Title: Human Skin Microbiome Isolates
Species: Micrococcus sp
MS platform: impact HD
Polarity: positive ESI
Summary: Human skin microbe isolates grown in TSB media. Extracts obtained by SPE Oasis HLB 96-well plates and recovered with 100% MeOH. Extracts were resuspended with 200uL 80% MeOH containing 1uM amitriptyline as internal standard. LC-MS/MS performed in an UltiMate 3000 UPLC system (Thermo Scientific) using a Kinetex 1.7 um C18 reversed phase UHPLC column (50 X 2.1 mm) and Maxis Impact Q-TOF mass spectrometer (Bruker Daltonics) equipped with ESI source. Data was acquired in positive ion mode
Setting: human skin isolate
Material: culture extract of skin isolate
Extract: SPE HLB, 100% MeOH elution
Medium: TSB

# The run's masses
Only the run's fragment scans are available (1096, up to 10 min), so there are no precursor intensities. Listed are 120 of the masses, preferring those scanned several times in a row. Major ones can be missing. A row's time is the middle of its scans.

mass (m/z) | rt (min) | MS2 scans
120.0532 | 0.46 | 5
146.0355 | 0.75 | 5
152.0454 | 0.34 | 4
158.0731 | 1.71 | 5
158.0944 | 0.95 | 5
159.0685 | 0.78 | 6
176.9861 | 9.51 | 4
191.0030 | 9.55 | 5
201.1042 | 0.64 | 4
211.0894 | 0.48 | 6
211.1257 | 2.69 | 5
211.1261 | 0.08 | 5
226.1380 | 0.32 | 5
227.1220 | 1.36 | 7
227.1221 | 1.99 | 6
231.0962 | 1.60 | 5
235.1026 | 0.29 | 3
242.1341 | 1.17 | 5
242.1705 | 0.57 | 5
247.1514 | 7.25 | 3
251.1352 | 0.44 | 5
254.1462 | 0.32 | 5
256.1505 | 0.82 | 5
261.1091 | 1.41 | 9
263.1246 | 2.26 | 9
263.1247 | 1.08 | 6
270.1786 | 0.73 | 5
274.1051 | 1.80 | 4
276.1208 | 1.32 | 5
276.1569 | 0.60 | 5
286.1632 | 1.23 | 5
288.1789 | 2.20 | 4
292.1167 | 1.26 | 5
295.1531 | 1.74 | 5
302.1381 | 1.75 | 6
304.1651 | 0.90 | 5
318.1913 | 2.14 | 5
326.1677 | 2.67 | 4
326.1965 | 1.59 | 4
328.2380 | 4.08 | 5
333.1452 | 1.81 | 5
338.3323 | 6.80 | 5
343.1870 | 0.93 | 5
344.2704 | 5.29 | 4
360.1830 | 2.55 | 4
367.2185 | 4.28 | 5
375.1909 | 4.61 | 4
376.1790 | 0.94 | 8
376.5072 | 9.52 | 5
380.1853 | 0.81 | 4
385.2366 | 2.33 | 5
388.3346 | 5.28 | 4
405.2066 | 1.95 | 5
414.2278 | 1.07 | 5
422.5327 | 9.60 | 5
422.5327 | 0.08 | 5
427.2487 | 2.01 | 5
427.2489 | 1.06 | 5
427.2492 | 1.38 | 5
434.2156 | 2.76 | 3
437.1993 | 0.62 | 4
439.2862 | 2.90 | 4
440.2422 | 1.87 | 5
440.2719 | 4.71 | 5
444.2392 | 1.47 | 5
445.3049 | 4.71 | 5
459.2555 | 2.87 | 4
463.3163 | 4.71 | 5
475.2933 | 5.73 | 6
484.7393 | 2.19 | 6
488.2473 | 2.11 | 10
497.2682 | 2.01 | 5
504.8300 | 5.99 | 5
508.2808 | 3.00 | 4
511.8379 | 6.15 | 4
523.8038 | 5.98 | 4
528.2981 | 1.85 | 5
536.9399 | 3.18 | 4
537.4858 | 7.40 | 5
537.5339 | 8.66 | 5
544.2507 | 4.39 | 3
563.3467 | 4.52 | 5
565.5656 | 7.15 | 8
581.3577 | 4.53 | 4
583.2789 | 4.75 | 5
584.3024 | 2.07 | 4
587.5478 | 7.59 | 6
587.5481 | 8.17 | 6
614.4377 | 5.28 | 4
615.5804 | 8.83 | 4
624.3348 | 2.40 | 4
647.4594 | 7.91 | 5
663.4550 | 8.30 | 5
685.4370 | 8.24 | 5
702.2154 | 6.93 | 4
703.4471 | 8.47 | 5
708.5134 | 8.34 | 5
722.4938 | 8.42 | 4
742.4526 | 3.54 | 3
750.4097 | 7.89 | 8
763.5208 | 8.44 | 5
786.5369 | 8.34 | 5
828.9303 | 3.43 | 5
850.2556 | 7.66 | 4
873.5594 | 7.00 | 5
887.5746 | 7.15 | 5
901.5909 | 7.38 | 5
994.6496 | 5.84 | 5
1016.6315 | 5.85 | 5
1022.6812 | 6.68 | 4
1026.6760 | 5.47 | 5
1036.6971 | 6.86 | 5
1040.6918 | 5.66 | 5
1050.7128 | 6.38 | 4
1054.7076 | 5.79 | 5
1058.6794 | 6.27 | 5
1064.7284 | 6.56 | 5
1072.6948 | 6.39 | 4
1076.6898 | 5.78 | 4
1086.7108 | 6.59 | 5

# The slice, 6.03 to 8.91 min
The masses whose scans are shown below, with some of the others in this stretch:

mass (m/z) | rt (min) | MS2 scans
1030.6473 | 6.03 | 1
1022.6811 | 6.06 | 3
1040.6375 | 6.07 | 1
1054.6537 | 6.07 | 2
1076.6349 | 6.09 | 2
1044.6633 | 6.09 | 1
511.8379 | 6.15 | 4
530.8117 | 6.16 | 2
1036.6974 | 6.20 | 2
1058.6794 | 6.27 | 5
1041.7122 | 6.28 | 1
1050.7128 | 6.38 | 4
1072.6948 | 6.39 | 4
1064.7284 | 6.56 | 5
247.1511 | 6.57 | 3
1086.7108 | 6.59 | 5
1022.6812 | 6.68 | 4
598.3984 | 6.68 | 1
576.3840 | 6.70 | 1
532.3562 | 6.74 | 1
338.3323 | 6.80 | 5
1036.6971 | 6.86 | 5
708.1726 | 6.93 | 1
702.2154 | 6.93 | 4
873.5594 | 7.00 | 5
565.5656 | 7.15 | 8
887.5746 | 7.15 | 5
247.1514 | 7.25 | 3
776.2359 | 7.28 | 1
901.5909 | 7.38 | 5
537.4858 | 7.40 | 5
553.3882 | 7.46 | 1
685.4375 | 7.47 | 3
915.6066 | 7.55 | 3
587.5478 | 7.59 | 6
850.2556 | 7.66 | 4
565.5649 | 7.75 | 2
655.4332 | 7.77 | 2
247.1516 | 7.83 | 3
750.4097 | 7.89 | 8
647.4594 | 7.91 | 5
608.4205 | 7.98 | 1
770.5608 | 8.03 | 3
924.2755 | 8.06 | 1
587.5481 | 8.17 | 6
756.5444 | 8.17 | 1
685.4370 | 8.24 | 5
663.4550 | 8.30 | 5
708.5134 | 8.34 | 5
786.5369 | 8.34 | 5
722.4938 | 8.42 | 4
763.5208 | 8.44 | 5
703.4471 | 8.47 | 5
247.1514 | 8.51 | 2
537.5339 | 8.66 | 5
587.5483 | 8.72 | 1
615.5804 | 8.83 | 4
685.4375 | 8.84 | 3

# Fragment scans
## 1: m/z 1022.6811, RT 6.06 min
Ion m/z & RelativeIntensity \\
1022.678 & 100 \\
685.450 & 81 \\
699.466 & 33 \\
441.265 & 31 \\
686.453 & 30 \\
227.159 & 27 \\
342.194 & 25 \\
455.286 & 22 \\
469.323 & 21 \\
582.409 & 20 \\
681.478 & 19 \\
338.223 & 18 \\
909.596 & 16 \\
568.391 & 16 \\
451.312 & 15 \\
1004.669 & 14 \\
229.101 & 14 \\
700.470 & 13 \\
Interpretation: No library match. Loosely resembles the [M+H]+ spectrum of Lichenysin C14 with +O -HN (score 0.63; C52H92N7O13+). No formula scored well. Mass differences fit H2O to 1004.669.

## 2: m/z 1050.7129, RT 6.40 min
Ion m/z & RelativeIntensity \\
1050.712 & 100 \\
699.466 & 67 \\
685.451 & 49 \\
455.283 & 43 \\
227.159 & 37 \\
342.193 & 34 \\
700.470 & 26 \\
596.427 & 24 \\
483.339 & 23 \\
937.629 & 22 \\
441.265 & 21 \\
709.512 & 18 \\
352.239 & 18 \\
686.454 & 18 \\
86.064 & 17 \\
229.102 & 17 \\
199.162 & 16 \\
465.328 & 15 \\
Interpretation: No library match. No formula scored well.

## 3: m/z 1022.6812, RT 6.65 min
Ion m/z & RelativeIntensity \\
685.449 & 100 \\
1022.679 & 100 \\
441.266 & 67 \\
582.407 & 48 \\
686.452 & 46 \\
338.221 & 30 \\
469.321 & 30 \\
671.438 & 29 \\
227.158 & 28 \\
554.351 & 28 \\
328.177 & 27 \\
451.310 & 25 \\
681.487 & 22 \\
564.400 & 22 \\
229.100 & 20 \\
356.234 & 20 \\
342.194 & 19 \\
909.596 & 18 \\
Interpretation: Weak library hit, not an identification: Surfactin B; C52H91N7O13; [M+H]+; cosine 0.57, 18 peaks. No formula scored well.

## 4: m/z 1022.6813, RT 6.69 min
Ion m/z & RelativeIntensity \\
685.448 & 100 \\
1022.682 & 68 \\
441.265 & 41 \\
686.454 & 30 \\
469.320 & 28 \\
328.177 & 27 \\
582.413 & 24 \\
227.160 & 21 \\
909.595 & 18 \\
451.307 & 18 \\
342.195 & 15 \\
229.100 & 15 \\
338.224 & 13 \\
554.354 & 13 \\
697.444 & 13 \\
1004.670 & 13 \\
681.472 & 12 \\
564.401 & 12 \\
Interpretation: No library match. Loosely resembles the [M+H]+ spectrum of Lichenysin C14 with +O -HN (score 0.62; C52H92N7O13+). No formula scored well. Mass differences fit H2O to 1004.670.

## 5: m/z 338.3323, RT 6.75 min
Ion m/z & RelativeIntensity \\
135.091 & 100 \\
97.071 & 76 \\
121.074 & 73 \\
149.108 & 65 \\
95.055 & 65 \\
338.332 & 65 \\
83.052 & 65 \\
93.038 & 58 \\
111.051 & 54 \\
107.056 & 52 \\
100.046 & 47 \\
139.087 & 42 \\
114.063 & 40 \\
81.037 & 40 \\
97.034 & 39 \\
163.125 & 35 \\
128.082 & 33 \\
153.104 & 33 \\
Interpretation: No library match. No formula scored well. Fragments with one fitting formula: 128.082 C5H10N3O+.

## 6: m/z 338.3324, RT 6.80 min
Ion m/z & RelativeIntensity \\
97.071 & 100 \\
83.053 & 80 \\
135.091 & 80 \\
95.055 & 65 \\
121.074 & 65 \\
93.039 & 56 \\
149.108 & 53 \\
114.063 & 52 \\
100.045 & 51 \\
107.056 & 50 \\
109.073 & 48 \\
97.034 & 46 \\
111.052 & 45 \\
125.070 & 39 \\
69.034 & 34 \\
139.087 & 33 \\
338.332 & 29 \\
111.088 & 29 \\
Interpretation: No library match. No formula scored well. Fragments with one fitting formula: 135.091 C8H11N2+.

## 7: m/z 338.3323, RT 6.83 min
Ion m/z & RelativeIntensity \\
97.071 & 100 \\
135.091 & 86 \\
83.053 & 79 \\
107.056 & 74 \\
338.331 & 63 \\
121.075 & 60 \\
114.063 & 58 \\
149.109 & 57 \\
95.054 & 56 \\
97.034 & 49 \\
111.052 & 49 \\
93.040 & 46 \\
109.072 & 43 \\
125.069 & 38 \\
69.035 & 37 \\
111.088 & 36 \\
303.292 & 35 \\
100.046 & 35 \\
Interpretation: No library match. No formula scored well. Fragments with one fitting formula: 135.091 C8H11N2+.

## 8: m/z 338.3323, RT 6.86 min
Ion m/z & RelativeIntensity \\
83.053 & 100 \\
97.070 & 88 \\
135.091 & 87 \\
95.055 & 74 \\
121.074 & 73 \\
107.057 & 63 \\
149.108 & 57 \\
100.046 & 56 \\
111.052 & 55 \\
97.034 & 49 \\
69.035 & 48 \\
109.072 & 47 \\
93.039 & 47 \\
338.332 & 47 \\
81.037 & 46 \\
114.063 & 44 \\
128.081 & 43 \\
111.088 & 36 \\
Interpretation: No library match. No formula scored well.

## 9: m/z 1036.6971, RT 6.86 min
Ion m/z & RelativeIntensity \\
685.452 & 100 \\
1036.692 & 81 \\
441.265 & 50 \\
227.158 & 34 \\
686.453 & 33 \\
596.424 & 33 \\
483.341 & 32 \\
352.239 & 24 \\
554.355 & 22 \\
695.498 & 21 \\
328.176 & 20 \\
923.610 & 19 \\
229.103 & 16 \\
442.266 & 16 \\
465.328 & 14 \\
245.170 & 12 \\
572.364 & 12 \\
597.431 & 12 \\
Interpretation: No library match. No formula scored well.

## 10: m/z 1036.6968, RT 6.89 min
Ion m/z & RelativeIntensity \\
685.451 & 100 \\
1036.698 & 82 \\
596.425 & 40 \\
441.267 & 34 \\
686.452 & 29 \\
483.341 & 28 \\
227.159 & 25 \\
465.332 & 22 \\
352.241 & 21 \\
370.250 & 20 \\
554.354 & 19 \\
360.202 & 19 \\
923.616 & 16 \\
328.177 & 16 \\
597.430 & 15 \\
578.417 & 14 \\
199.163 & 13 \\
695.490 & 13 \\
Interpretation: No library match. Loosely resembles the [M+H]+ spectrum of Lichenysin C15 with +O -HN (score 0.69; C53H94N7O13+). No formula scored well.

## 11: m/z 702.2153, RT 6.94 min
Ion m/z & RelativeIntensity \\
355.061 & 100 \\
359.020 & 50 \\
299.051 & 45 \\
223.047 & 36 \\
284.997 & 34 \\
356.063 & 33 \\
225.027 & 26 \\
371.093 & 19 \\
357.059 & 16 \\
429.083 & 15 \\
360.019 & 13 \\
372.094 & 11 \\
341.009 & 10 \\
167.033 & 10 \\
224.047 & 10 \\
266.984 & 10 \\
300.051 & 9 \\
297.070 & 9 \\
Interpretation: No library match. Ranked ion formulas (unconfirmed): C32H36N3O15+ 0.15.

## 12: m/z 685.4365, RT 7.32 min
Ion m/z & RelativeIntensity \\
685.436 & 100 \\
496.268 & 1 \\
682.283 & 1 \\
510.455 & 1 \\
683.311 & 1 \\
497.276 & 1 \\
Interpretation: Composition C42H63NaO4P+; not identified further. This ion alone may not settle the call.

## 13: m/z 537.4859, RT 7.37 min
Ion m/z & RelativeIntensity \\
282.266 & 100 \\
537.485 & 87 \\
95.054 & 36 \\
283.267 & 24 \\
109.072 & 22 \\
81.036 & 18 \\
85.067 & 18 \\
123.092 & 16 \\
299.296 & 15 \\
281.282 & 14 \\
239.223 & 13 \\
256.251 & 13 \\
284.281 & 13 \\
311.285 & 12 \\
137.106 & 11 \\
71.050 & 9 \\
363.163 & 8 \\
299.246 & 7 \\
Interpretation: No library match. No formula scored well. Fragments with one fitting formula: 123.092 C7H11N2+, 71.050 C4H7O+.

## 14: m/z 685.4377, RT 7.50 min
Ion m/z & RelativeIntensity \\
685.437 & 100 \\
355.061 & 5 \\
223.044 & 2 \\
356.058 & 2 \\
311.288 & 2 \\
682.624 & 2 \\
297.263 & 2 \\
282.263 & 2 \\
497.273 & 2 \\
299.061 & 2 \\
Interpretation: Tentative composition C42H63NaO4P+. This ion alone may not settle the call.

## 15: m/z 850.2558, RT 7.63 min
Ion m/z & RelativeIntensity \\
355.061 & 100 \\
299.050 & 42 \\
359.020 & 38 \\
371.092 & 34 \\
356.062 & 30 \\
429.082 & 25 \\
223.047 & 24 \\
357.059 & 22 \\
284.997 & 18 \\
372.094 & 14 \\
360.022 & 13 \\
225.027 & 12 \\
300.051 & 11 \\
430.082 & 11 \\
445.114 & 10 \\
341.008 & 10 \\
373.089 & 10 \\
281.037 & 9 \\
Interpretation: Tentative composition C42H44NO18+. This ion alone may not settle the call. Estimated probability 0.78.
Peak assignments: 445.114: C22H21O10+; 430.082: C13H20NO15+; 429.082: C21H17O10+; 371.092: C23H15O5+; 357.059: C18H13O8+; 284.997: C6H7NO12+•; 225.027: C9H7NO6+•; 223.047: C10H9NO5+•

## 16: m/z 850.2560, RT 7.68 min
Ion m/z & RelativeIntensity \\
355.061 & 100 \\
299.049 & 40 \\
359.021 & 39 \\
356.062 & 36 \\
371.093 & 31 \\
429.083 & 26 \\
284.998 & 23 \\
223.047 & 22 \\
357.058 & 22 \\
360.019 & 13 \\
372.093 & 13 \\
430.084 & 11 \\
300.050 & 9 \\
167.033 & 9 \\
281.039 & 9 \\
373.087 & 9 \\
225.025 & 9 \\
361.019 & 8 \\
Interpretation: Tentative composition C42H44NO18+. This ion alone may not settle the call. Estimated probability 0.78.
Peak assignments: 429.083: C21H17O10+; 372.093: C15H18NO10+; 361.019: C16H9O10+; 360.019: C12H10NO12+; 223.047: C10H9NO5+•; 167.033: C8H7O4+

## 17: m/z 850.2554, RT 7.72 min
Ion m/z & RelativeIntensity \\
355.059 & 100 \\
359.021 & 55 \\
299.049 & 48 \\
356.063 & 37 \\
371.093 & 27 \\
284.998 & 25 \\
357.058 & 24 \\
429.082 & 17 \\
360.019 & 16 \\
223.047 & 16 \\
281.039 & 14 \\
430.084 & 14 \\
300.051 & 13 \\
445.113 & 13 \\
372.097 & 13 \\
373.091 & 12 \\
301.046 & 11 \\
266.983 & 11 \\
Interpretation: Tentative composition C42H44NO18+. This ion alone may not settle the call. Estimated probability 0.74.
Peak assignments: 445.113: C22H21O10+; 429.082: C21H17O10+; 373.091: C19H17O8+; 371.093: C23H15O5+; 360.019: C12H10NO12+; 223.047: C10H9NO5+•

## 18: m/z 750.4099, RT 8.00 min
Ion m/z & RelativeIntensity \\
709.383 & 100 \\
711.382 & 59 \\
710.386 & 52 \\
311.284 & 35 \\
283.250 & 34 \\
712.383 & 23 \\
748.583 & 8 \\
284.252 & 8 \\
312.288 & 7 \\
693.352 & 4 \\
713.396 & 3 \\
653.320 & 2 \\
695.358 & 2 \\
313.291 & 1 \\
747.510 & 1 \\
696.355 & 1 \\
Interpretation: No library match. No formula scored well.

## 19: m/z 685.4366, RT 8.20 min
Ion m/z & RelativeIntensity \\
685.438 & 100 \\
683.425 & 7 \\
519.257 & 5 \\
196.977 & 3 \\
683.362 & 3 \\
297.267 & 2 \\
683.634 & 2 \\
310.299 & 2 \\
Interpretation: Composition C42H63NaO4P+; not identified further. This ion alone may not settle the call.

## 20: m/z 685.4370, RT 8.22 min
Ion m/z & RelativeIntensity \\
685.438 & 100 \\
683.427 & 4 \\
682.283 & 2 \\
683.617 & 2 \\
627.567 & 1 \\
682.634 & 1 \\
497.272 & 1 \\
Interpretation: Composition C42H63NaO4P+; not identified further. This ion alone may not settle the call.

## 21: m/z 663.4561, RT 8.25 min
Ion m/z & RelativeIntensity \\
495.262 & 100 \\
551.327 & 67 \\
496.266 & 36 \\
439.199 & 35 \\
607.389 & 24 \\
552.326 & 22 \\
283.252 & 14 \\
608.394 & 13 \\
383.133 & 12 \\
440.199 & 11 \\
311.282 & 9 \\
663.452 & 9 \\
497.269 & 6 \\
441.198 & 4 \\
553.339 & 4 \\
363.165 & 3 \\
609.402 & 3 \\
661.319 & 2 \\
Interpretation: Composition C42H64O4P+; not identified further. A better scan would help confirm this.

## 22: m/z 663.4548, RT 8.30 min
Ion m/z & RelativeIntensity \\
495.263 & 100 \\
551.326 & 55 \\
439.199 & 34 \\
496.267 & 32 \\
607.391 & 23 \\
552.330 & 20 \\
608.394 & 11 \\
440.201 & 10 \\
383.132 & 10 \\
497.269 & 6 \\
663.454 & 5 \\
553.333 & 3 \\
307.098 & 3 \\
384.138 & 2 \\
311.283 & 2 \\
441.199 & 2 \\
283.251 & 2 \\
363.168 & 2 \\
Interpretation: Composition C42H64O4P+; not identified further. A better scan would help confirm this.

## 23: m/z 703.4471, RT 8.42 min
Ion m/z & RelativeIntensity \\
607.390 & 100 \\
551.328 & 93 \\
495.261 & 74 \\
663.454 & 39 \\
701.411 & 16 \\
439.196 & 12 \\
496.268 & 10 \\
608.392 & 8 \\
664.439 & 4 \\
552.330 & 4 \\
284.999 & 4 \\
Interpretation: Tentative composition C42H65NaO5P+. Estimated probability 0.87.
Peak assignments: 663.454: C42H64O4P+; 551.328: C34H48O4P+

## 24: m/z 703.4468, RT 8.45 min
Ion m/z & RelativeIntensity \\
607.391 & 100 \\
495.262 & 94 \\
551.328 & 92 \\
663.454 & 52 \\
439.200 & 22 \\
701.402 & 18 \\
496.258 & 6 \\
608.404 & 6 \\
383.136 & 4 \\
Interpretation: Tentative composition C42H65NaO5P+. Estimated probability 0.87.
Peak assignments: 663.454: C42H64O4P+; 607.391: C38H56O4P+; 551.328: C34H48O4P+; 495.262: C28H41NaO4P+; 439.200: C24H33NaO4P+

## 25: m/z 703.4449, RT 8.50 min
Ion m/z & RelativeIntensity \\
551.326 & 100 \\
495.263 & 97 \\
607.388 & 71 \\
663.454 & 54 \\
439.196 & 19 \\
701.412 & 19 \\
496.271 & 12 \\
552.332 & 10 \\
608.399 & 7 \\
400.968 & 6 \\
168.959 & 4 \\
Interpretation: Tentative composition C42H65NaO5P+. Estimated probability 0.87.
Peak assignments: 607.388: C36H57NaO4P+; 551.326: C32H49NaO4P+; 496.271: C28H42NaO4P+•; 495.263: C28H41NaO4P+

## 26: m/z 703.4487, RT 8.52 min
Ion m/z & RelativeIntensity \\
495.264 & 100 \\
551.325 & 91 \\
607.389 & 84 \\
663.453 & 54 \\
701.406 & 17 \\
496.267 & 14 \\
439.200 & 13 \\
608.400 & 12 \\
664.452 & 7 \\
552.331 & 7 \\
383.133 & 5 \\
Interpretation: Tentative composition C42H65NaO5P+. Estimated probability 0.87.
Peak assignments: 608.400: C38H57O4P+•; 607.389: C36H57NaO4P+; 551.325: C32H49NaO4P+; 495.264: C28H41NaO4P+; 439.200: C24H33NaO4P+

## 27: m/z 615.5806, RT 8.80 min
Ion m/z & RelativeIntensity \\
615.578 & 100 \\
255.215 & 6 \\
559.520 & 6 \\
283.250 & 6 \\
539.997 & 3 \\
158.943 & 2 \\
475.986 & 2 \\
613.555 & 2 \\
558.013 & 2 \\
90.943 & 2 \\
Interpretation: Tentative composition C38H76N2NaO2+. A better scan would help confirm this.

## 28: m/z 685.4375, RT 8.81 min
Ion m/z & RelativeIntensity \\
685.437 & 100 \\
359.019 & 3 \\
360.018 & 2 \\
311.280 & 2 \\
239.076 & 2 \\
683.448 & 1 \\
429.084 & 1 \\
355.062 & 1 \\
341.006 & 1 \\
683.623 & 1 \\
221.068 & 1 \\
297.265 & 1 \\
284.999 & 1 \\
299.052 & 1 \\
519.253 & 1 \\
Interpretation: Tentative composition C42H63NaO4P+. This ion alone may not settle the call.

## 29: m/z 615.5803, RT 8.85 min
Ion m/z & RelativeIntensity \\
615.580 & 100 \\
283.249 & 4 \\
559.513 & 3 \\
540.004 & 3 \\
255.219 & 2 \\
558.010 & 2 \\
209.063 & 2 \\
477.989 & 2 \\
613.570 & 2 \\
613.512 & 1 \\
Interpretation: Tentative composition C38H76N2NaO2+. A better scan would help confirm this.

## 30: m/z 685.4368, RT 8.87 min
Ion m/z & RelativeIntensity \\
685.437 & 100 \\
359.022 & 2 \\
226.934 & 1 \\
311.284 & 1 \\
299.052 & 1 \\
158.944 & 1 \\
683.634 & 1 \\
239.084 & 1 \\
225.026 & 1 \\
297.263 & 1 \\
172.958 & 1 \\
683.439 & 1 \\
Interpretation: Composition C42H63NaO4P+; not identified further. This ion alone may not settle the call.

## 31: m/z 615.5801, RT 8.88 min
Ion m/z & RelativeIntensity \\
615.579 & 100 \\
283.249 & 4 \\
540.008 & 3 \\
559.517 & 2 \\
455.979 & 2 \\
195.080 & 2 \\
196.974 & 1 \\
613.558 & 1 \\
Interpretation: Tentative composition C38H76N2NaO2+. A better scan would help confirm this.

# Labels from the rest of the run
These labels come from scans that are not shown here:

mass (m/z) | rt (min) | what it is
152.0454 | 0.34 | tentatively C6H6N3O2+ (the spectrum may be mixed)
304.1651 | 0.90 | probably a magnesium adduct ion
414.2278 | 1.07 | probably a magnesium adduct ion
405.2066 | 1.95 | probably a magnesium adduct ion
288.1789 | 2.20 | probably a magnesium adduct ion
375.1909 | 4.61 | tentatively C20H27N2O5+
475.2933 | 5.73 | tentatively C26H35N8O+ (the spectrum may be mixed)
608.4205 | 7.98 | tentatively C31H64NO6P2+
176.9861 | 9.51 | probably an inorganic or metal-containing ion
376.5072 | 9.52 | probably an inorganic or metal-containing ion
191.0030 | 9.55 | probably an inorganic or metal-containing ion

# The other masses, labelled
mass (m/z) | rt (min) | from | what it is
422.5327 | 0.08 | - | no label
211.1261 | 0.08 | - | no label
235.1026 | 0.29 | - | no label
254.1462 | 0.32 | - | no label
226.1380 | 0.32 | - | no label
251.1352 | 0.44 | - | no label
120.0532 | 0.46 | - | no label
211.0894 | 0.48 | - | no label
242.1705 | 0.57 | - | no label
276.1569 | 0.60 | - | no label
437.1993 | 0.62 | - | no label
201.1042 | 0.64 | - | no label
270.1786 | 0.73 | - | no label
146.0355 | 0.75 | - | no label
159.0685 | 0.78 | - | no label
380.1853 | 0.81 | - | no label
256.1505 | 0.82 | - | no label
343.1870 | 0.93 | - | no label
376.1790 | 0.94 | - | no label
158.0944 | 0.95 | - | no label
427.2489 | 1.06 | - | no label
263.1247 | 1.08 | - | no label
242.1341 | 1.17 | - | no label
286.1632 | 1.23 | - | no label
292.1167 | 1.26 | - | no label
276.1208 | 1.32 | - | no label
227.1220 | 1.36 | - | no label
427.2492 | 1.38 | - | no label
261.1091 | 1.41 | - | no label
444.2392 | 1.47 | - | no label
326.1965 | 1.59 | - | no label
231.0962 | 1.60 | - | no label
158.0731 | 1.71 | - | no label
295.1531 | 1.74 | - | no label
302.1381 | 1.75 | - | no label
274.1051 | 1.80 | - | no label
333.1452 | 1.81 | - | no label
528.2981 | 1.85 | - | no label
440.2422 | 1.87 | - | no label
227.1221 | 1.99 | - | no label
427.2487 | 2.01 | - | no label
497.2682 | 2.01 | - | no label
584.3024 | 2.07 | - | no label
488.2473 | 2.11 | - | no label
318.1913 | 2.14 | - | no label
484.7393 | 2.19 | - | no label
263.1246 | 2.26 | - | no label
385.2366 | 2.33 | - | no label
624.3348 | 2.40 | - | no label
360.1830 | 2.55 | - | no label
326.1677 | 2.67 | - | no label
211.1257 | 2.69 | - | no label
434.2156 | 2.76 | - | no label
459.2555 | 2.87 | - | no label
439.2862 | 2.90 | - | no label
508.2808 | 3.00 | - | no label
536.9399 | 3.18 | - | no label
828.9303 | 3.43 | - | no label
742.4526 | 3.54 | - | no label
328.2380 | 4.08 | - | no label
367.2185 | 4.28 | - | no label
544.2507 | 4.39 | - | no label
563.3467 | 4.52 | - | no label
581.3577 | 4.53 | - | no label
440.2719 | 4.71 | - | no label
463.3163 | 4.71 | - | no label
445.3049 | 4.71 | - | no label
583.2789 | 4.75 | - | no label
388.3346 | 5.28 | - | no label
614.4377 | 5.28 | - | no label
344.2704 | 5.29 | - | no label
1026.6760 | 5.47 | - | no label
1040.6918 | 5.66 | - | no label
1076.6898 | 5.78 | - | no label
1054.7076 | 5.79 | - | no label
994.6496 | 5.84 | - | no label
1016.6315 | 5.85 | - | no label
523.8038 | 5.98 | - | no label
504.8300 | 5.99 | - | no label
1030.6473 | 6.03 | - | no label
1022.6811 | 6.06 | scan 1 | no label
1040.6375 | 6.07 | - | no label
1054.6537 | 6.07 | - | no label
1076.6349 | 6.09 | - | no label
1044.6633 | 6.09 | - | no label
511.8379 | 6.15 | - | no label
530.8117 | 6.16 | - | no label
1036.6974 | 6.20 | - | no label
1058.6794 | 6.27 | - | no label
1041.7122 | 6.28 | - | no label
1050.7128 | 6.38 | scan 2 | no label
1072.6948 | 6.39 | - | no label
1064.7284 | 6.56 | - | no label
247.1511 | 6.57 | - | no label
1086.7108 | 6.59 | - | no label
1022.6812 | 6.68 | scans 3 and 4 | no label
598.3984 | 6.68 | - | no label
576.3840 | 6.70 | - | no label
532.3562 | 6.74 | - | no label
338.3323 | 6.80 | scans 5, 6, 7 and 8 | no label
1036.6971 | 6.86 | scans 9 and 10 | no label
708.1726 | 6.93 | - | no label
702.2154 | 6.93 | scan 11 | no label
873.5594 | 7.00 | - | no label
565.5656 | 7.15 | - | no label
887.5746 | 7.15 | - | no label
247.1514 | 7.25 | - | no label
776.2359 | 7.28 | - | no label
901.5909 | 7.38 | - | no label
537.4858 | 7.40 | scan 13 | no label
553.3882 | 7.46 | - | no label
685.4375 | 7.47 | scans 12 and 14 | probably C42H63NaO4P+
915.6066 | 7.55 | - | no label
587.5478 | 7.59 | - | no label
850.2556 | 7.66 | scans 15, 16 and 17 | tentatively C42H44NO18+
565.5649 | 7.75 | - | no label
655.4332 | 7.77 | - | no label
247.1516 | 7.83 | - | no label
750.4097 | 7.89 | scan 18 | no label
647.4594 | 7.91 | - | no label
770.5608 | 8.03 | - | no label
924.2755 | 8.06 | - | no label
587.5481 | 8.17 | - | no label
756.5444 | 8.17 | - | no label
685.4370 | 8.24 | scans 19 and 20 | probably C42H63NaO4P+
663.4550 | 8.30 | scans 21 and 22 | probably C42H64O4P+
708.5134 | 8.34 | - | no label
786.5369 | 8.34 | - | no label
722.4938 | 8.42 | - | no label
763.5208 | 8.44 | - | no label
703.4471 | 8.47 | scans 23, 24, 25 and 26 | tentatively C42H65NaO5P+
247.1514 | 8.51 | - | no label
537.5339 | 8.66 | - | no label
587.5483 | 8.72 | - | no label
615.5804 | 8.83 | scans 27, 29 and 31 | tentatively C38H76N2NaO2+
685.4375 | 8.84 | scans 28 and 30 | tentatively C42H63NaO4P+
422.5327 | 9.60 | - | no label